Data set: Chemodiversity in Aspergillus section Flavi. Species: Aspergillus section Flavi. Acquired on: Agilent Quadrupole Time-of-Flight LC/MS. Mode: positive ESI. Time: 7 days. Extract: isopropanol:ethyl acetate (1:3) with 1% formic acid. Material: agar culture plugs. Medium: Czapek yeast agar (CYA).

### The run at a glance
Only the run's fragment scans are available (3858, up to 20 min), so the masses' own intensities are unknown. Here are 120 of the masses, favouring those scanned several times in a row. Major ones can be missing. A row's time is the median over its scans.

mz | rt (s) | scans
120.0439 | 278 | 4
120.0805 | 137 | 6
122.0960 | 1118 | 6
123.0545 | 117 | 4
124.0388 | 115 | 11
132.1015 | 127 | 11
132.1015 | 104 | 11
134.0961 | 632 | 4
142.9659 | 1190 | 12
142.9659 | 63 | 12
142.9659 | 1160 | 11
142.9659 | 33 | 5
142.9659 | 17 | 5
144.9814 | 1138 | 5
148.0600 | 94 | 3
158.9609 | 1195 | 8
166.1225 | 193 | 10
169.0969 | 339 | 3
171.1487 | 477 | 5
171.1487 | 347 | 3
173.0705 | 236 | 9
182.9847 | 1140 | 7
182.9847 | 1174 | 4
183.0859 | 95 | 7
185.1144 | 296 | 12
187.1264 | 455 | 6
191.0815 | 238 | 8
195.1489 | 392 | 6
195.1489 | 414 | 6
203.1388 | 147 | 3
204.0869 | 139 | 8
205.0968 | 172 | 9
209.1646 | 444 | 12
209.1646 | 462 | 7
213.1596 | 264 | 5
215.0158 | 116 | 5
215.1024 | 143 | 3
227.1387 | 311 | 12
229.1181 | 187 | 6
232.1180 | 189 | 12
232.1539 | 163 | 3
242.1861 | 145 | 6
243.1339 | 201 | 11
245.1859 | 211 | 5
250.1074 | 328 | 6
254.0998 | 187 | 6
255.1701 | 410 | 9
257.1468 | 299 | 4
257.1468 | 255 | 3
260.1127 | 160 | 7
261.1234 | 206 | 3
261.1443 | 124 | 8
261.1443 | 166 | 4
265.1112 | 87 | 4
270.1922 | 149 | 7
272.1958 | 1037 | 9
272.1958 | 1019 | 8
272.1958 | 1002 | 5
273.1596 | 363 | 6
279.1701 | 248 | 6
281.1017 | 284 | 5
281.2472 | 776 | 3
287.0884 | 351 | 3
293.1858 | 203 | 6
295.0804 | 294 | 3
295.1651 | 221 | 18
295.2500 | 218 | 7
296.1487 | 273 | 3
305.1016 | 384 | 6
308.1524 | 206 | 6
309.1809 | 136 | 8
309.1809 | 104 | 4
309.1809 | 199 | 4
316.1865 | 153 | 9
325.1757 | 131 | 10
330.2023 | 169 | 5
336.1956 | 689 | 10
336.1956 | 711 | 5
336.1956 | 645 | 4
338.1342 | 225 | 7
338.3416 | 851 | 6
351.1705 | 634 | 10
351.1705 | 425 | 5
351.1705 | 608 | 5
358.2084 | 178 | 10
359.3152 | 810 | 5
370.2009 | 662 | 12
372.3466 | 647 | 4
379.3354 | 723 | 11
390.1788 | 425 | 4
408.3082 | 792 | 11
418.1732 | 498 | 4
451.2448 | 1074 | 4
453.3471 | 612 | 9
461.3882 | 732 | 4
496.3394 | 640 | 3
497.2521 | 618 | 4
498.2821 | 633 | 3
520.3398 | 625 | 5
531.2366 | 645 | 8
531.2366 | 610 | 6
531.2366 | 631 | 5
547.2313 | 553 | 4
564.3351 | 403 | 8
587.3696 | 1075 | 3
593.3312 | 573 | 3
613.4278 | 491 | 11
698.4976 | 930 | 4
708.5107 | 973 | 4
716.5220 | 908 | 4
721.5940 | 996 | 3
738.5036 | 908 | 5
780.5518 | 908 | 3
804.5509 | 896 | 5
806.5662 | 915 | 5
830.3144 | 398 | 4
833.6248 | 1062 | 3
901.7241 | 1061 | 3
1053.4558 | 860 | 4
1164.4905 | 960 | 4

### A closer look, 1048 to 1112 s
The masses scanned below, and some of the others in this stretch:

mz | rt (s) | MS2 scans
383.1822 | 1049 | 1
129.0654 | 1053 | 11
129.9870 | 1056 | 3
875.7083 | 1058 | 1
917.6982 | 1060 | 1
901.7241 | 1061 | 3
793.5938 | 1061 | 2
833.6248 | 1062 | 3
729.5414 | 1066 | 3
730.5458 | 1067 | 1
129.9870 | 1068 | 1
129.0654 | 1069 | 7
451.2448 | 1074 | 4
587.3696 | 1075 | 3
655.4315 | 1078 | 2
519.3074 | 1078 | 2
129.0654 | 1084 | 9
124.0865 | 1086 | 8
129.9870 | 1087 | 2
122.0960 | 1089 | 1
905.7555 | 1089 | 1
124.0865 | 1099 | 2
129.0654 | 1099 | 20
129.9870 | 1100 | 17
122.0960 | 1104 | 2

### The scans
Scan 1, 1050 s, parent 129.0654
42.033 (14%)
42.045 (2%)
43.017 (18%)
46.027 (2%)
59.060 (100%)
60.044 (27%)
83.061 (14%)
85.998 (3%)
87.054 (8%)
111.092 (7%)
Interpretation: The ion is C5H9N2O2+. Confidence 1.00.
Assigned peaks: m/z 42.033 C2H4N+ (C3H5NO2 lost); m/z 43.017 C2H3O+ (C3H6N2O lost); m/z 59.060 C2H7N2+ (C3H2O2 lost); m/z 60.044 C2H6NO+ (C3H3NO lost); m/z 83.061 C4H7N2+ (CH2O2 lost)

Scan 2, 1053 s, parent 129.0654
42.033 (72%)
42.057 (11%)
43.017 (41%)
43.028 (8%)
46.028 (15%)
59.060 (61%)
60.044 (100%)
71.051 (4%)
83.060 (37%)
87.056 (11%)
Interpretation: The ion is C5H9N2O2+. Confidence 1.00.
Assigned peaks: m/z 42.033 C2H4N+ (C3H5NO2 lost); m/z 43.017 C2H3O+ (C3H6N2O lost); m/z 59.060 C2H7N2+ (C3H2O2 lost); m/z 60.044 C2H6NO+ (C3H3NO lost); m/z 83.060 C4H7N2+ (CH2O2 lost); m/z 87.056 C3H7N2O+ (C2H2O lost)

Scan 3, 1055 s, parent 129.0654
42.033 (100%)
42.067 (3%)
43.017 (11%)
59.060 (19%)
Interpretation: Ion formula probably C5H9N2O2+. Confidence 0.51.
Assigned peaks: m/z 42.033 C2H4N+ (C3H5NO2 lost); m/z 59.060 C2H7N2+ (C3H2O2 lost)
Possible structures (probability): CC(=O)NCC(N)C(=O)O as [M+H-H2O]+ (0.09); N-(2-oxoazetidin-3-yl)acetamide, CC(=O)NC1CNC1=O as [M+H]+ (0.04); something else (0.87)

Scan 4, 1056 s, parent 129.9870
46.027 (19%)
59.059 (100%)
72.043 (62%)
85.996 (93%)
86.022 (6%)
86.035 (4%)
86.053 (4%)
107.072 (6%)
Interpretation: Mass differences fit CO2 to 85.996. No formula scored well. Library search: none.

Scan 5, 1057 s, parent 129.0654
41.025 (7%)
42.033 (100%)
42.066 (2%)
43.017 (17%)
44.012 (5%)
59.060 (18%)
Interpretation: Ion formula probably C5H9N2O2+. Confidence 0.51.
Assigned peaks: m/z 42.033 C2H4N+ (C3H5NO2 lost); m/z 43.017 C2H3O+ (C3H6N2O lost); m/z 44.012 CH2NO+ (C4H7NO lost); m/z 59.060 C2H7N2+ (C3H2O2 lost)
Possible structures (probability): CC(=O)NCC(N)C(=O)O as [M+H-H2O]+ (0.09); N-(2-oxoazetidin-3-yl)acetamide, CC(=O)NC1CNC1=O as [M+H]+ (0.04); something else (0.87)

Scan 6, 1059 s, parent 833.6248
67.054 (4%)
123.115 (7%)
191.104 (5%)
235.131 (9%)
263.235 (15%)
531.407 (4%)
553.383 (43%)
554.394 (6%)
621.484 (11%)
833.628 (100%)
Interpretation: Ion formula probably C51H86NaO7+. Confidence 0.72.
Assigned peaks: m/z 67.054 C5H7+; m/z 191.104 C10H16NaO2+; m/z 553.383 C33H54NaO5+; m/z 833.628 C51H86NaO7+ (precursor)
Possible structures for C51H86O7 [M+Na]+ (probability): CCC=CCC1C(O)CCC1CC(=O)OCC(COC(=O)CCCCCCCC=CCC=CCCCCC)OC(=O)CCCCCCCC=CCC=CCCCCC (0.25); CCC=CCC1C(O)CCC1CC(=O)OC(COC(=O)CCCCCCCC=CCC=CCCCCC)COC(=O)CCCCCCCC=CCC=CCCCCC (0.09); something else (0.66)

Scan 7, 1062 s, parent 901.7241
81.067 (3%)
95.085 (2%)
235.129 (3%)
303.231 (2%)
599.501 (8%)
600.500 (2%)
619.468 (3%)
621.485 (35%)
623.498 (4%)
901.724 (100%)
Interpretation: Likely formula C57H98O6 ([M+Na]+, ion C57H98NaO6+). Confidence 0.89.
Assigned peaks: m/z 95.085 C7H11+; m/z 235.129 C12H20NaO3+; m/z 303.231 C20H31O2+; m/z 901.724 C57H98NaO6+ (precursor)

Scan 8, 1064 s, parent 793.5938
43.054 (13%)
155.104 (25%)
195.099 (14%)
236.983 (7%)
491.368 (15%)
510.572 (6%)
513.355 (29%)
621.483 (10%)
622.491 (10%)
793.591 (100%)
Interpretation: Likely formula C48H82O7 ([M+Na]+, ion C48H82NaO7+). This scan alone may not settle the call. Confidence 0.73.
Assigned peaks: m/z 43.054 C3H7+; m/z 155.104 C7H16NaO2+; m/z 195.099 C9H16NaO3+; m/z 491.368 C28H52NaO5+; m/z 793.591 C48H82NaO7+ (precursor)

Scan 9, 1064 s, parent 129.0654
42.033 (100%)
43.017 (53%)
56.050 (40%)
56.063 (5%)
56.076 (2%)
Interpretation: Likely formula C5H8N2O2 ([M+H]+, ion C5H9N2O2+). Confidence 0.89.
Assigned peaks: m/z 42.033 C2H4N+ (C3H5NO2 lost); m/z 43.017 C2H3O+ (C3H6N2O lost); m/z 56.050 C3H6N+ (C2H3NO2 lost)

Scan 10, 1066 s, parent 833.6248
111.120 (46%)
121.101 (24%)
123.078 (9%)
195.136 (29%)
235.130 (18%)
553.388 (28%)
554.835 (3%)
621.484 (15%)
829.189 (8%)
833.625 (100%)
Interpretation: Ion formula probably C51H86NaO7+. This scan alone may not settle the call. Confidence 0.71.
Assigned peaks: m/z 121.101 C9H13+; m/z 123.078 C6H12NaO+; m/z 195.136 C12H19O2+; m/z 235.130 C12H20NaO3+; m/z 833.625 C51H86NaO7+ (precursor)
Possible structures for C51H86O7 [M+Na]+ (probability): CCC=CCC1C(O)CCC1CC(=O)OCC(COC(=O)CCCCCCCC=CCC=CCCCCC)OC(=O)CCCCCCCC=CCC=CCCCCC (0.16); CCC=CCC1C(O)CCC1CC(=O)OC(COC(=O)CCCCCCCC=CCC=CCCCCC)COC(=O)CCCCCCCC=CCC=CCCCCC (0.06); something else (0.78)

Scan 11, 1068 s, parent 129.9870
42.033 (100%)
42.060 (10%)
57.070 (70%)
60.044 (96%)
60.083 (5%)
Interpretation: No formula scored well. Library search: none.

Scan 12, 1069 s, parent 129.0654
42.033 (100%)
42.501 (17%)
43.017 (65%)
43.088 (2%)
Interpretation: Ion formula probably C5H9N2O2+. Confidence 0.73.
Assigned peaks: m/z 42.033 C2H4N+ (C3H5NO2 lost); m/z 43.017 C2H3O+ (C3H6N2O lost)

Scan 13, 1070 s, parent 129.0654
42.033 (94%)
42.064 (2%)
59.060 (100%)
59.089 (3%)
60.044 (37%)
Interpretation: The ion is C5H9N2O2+. Confidence 0.98.
Assigned peaks: m/z 42.033 C2H4N+ (C3H5NO2 lost); m/z 59.060 C2H7N2+ (C3H2O2 lost); m/z 60.044 C2H6NO+ (C3H3NO lost)

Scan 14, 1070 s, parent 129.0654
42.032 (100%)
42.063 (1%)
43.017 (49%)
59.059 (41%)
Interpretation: Ion formula probably C5H9N2O2+. Some main peaks are unassigned, so the spectrum may be mixed.

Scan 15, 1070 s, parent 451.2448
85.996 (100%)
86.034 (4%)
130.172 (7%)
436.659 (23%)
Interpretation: Ion formula probably C26H36NaO5+. Confidence 0.54.
Possible structures for C26H36O5 [M+Na]+ (probability): Dicirenone, CC(C)OC(=O)C1CC2=CC(=O)CCC2(C)C2CCC3(C)C(CCC34CCC(=O)O4)C12 (0.41); something else (0.59)

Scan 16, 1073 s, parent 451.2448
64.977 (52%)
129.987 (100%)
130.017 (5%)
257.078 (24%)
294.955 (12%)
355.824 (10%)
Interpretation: Likely formula C26H36O5 ([M+Na]+, ion C26H36NaO5+). Confidence 0.71.
Assigned peaks: m/z 257.078 C13H14NaO4+ (C13H22O lost)
Possible structures for C26H36O5 [M+Na]+ (probability): Dicirenone, CC(C)OC(=O)C1CC2=CC(=O)CCC2(C)C2CCC3(C)C(CCC34CCC(=O)O4)C12 (0.21); something else (0.79)

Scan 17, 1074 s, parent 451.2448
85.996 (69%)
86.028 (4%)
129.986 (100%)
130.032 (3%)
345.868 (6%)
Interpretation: Ion formula probably C26H36NaO5+. This scan alone may not settle the call. Confidence 0.69.
Possible structures for C26H36O5 [M+Na]+ (probability): Dicirenone, CC(C)OC(=O)C1CC2=CC(=O)CCC2(C)C2CCC3(C)C(CCC34CCC(=O)O4)C12 (0.13); something else (0.87)

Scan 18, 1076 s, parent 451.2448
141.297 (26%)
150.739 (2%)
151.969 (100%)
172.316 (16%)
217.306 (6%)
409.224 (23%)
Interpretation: Ion formula probably C26H36NaO5+. This scan alone may not settle the call. Some main peaks are unassigned, so the spectrum may be mixed.

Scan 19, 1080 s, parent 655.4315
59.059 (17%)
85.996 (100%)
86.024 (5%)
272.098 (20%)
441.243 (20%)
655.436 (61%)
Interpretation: By mass alone: 86.024 C3H4NO2+, 59.059 C2H7N2+. No formula scored well. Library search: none.

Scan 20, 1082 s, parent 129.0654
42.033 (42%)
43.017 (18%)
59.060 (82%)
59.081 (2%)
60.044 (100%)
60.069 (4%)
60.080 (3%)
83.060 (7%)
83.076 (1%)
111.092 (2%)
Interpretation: The ion is C5H9N2O2+. Confidence 1.00.
Assigned peaks: m/z 42.033 C2H4N+ (C3H5NO2 lost); m/z 43.017 C2H3O+ (C3H6N2O lost); m/z 59.060 C2H7N2+ (C3H2O2 lost); m/z 60.044 C2H6NO+ (C3H3NO lost); m/z 83.060 C4H7N2+ (CH2O2 lost)

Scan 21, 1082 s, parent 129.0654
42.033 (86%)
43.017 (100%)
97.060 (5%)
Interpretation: Ion formula probably C5H9N2O2+. Confidence 0.73.
Assigned peaks: m/z 42.033 C2H4N+ (C3H5NO2 lost); m/z 43.017 C2H3O+ (C3H6N2O lost)

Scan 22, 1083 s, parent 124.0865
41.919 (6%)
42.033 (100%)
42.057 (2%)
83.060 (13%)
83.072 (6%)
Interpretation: Likely 3,3'-Iminobispropanenitrile, N#CCCNCCC#N (C6H9N3, [M+H]+). Confidence 0.75. Class: Organonitrogen compounds.
Assigned peaks: m/z 42.033 C2H4N+ (C4H6N2 lost); m/z 83.060 C4H7N2+ (C2H3N lost)
Possible structures for C6H9N3 [M+H]+ (probability): 3,3'-Iminobispropanenitrile, N#CCCNCCC#N (0.75); 2,5-dimethylpyrimidin-4-amine, Cc1ncc(C)c(N)n1 (0.06); something else (0.19)

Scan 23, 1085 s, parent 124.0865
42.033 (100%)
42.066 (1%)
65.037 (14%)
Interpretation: Likely formula C6H9N3 ([M+H]+, ion C6H10N3+). Confidence 0.85.
Assigned peaks: m/z 42.033 C2H4N+ (C4H6N2 lost)
Possible structures for C6H9N3 [M+H]+ (probability): 2-amino-4,6-dimethylpyrimidine, Cc1cc(C)nc(N)n1 (0.28); benzene-1,3,5-triamine, Nc1cc(N)cc(N)c1 (0.06); benzene-1,2,4-triamine, Nc1ccc(N)c(N)c1 (0.06); something else (0.60)

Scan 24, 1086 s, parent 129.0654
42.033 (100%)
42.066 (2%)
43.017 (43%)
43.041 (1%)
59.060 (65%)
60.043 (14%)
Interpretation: Ion formula probably C5H9N2O2+. Confidence 0.51.
Assigned peaks: m/z 42.033 C2H4N+ (C3H5NO2 lost); m/z 43.017 C2H3O+ (C3H6N2O lost); m/z 59.060 C2H7N2+ (C3H2O2 lost); m/z 60.043 C2H6NO+ (C3H3NO lost)
Possible structures (probability): CC(=O)NCC(N)C(=O)O as [M+H-H2O]+ (0.09); N-(2-oxoazetidin-3-yl)acetamide, CC(=O)NC1CNC1=O as [M+H]+ (0.04); something else (0.87)

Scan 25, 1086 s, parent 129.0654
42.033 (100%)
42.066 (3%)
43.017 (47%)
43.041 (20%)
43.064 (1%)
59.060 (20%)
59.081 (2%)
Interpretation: Ion formula probably C5H9N2O2+. Confidence 0.51.
Assigned peaks: m/z 42.033 C2H4N+ (C3H5NO2 lost); m/z 43.017 C2H3O+ (C3H6N2O lost); m/z 59.060 C2H7N2+ (C3H2O2 lost)
Possible structures (probability): CC(=O)NCC(N)C(=O)O as [M+H-H2O]+ (0.09); N-(2-oxoazetidin-3-yl)acetamide, CC(=O)NC1CNC1=O as [M+H]+ (0.04); something else (0.87)

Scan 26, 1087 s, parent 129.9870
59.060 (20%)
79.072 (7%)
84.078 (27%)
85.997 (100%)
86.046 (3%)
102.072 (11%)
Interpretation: Mass differences fit CO2 to 85.997. No formula scored well. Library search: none.

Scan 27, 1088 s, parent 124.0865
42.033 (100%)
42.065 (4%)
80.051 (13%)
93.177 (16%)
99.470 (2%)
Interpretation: The ion is C6H10N3+. Confidence 0.98.
Assigned peaks: m/z 42.033 C2H4N+ (C4H6N2 lost)

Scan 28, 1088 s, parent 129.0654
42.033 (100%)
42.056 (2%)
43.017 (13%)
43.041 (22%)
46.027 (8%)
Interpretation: Ion formula probably C5H9N2O2+. Confidence 0.51.
Assigned peaks: m/z 42.033 C2H4N+ (C3H5NO2 lost); m/z 43.017 C2H3O+ (C3H6N2O lost)
Possible structures (probability): CC(=O)NCC(N)C(=O)O as [M+H-H2O]+ (0.09); N-(2-oxoazetidin-3-yl)acetamide, CC(=O)NC1CNC1=O as [M+H]+ (0.04); something else (0.87)

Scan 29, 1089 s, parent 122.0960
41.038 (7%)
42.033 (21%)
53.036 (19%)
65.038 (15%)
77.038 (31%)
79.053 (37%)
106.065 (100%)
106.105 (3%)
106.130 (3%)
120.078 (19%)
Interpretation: Likely formula C8H11N ([M+H]+, ion C8H12N+). Confidence 0.96.
Assigned peaks: m/z 41.038 C3H5+ (C5H7N lost); m/z 42.033 C2H4N+ (C6H8 lost); m/z 65.038 C5H5+ (C3H7N lost); m/z 77.038 C6H5+ (C2H7N lost); m/z 106.065 C7H8N+ (CH4 lost)
Possible structures for C8H11N [M+H]+ (probability): 2,4,6-Trimethylpyridine, Cc1cc(C)nc(C)c1 (0.28); 2,3,6-trimethylpyridine, Cc1ccc(C)c(C)n1 (0.06); 2,3,5-Trimethylpyridine, Cc1cnc(C)c(C)c1 (0.04); something else (0.62)

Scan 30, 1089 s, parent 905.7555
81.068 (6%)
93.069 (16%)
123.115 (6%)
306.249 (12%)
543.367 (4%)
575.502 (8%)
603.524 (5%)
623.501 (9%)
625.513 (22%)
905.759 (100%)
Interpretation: Ion formula probably C59H101O6+.

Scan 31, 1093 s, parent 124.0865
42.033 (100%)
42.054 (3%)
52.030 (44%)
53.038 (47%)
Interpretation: Likely formula C6H9N3 ([M+H]+, ion C6H10N3+). Confidence 0.90.
Assigned peaks: m/z 42.033 C2H4N+ (C4H6N2 lost); m/z 53.038 C4H5+ (C2H5N3 lost)

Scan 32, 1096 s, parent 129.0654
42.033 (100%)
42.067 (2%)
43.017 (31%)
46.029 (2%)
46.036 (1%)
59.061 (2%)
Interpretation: Ion formula probably C5H9N2O2+. Confidence 0.51.
Assigned peaks: m/z 42.033 C2H4N+ (C3H5NO2 lost); m/z 43.017 C2H3O+ (C3H6N2O lost)
Possible structures (probability): CC(=O)NCC(N)C(=O)O as [M+H-H2O]+ (0.09); N-(2-oxoazetidin-3-yl)acetamide, CC(=O)NC1CNC1=O as [M+H]+ (0.04); something else (0.87)

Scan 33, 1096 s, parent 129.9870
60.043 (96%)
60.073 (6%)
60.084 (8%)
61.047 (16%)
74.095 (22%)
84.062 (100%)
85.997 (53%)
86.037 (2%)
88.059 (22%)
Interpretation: Mass differences fit CO2 to 85.997. No formula scored well. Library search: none.

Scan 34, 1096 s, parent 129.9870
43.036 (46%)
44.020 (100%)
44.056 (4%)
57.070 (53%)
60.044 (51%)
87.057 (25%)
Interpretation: No formula scored well. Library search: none.

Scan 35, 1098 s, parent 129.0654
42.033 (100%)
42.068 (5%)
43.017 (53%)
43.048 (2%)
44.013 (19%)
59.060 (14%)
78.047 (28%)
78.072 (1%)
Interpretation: Ion formula probably C5H9N2O2+. Confidence 0.51.
Assigned peaks: m/z 42.033 C2H4N+ (C3H5NO2 lost); m/z 43.017 C2H3O+ (C3H6N2O lost); m/z 44.013 CH2NO+ (C4H7NO lost); m/z 59.060 C2H7N2+ (C3H2O2 lost)
Possible structures (probability): CC(=O)NCC(N)C(=O)O as [M+H-H2O]+ (0.09); N-(2-oxoazetidin-3-yl)acetamide, CC(=O)NC1CNC1=O as [M+H]+ (0.04); something else (0.87)

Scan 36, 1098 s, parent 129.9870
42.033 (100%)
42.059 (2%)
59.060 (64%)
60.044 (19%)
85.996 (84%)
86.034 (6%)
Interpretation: Mass differences fit CO2 to 85.996. No formula scored well. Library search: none.

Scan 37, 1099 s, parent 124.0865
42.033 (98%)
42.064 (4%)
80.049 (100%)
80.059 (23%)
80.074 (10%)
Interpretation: Likely formula C6H9N3 ([M+H]+, ion C6H10N3+). Confidence 0.89.
Assigned peaks: m/z 42.033 C2H4N+ (C4H6N2 lost); m/z 80.049 C5H6N+ (CH4N2 lost)
Possible structures for C6H9N3 [M+H]+ (probability): benzene-1,2,4-triamine, Nc1ccc(N)c(N)c1 (0.08); N'-[(E)-3-cyanobut-2-enyl]methanimidamide, CC(C#N)=CCN=CN (0.06); 2,3,3a,7a-tetrahydro-1H-pyrazolo[4,3-b]pyridine, C1=CC2NNCC2N=C1 (0.04); something else (0.82)

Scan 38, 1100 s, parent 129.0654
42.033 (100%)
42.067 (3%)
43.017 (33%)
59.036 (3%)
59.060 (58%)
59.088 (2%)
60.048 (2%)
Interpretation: Ion formula probably C5H9N2O2+. Confidence 0.51.
Assigned peaks: m/z 42.033 C2H4N+ (C3H5NO2 lost); m/z 43.017 C2H3O+ (C3H6N2O lost); m/z 59.060 C2H7N2+ (C3H2O2 lost)
Possible structures (probability): CC(=O)NCC(N)C(=O)O as [M+H-H2O]+ (0.09); N-(2-oxoazetidin-3-yl)acetamide, CC(=O)NC1CNC1=O as [M+H]+ (0.04); something else (0.87)

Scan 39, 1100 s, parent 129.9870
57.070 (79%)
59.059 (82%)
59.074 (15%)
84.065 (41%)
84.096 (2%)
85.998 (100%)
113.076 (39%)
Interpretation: Mass differences fit CO2 to 85.998. No formula scored well. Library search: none.

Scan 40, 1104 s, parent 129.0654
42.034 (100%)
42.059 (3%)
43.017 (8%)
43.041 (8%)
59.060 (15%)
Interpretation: Ion formula probably C5H9N2O2+. Confidence 0.51.
Assigned peaks: m/z 42.034 C2H4N+ (C3H5NO2 lost); m/z 59.060 C2H7N2+ (C3H2O2 lost)
Possible structures (probability): CC(=O)NCC(N)C(=O)O as [M+H-H2O]+ (0.09); N-(2-oxoazetidin-3-yl)acetamide, CC(=O)NC1CNC1=O as [M+H]+ (0.04); something else (0.87)

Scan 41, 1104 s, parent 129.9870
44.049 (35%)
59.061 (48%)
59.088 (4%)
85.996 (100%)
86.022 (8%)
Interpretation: Mass differences fit CO2 to 85.996. No formula scored well. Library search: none.

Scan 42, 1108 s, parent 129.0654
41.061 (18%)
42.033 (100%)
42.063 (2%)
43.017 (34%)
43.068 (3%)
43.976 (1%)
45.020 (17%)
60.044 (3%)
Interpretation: Ion formula probably C5H9N2O2+. Confidence 0.51.
Assigned peaks: m/z 42.033 C2H4N+ (C3H5NO2 lost)
Possible structures (probability): CC(=O)NCC(N)C(=O)O as [M+H-H2O]+ (0.09); N-(2-oxoazetidin-3-yl)acetamide, CC(=O)NC1CNC1=O as [M+H]+ (0.04); something else (0.87)

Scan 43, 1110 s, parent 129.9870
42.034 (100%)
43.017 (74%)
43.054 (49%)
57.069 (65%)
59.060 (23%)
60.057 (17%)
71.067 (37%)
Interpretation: No formula scored well. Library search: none.

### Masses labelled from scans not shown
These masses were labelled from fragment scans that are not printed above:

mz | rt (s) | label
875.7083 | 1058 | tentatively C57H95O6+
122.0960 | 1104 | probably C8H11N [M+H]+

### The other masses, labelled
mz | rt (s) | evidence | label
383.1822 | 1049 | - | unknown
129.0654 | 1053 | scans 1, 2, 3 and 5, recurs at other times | C5H9N2O2+ (perhaps background, or a peak's tail)
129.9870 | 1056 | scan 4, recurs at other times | unknown (perhaps background, or a peak's tail)
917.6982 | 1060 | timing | probably [M+K]+ of the molecule that gives 901.7241 (C57H98O6)
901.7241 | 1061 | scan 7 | probably C57H98O6 [M+Na]+
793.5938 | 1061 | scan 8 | probably C48H82O7 [M+Na]+
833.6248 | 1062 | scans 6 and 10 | tentatively C51H86NaO7+
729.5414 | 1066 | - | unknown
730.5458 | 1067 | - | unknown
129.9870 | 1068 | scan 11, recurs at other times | unknown (perhaps background, or a peak's tail)
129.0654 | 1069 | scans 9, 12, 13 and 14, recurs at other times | probably C5H8N2O2 [M+H]+ (perhaps background, or a peak's tail)
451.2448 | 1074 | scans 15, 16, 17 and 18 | probably C26H36O5 [M+Na]+
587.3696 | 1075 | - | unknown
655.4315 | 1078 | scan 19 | unknown
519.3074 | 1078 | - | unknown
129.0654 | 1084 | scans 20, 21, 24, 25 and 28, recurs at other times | C5H9N2O2+ (perhaps background, or a peak's tail)
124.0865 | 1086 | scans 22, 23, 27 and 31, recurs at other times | likely 3,3'-Iminobispropanenitrile, C6H9N3 [M+H]+ (perhaps background, or a peak's tail)
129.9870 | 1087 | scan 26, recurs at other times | unknown (perhaps background, or a peak's tail)
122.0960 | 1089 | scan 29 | probably C8H11N [M+H]+
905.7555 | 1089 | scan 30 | tentatively C59H101O6+
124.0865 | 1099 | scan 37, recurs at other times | probably C6H9N3 [M+H]+ (perhaps background, or a peak's tail)
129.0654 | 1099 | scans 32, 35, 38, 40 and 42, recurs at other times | tentatively C5H9N2O2+ (perhaps background, or a peak's tail)
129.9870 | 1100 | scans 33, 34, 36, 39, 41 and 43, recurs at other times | unknown (perhaps background, or a peak's tail)

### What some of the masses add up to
- At 1061 s, 2 masses probably come from one molecule, C57H98O6: 901.7241 [M+Na]+ and 917.6982 [M+K]+.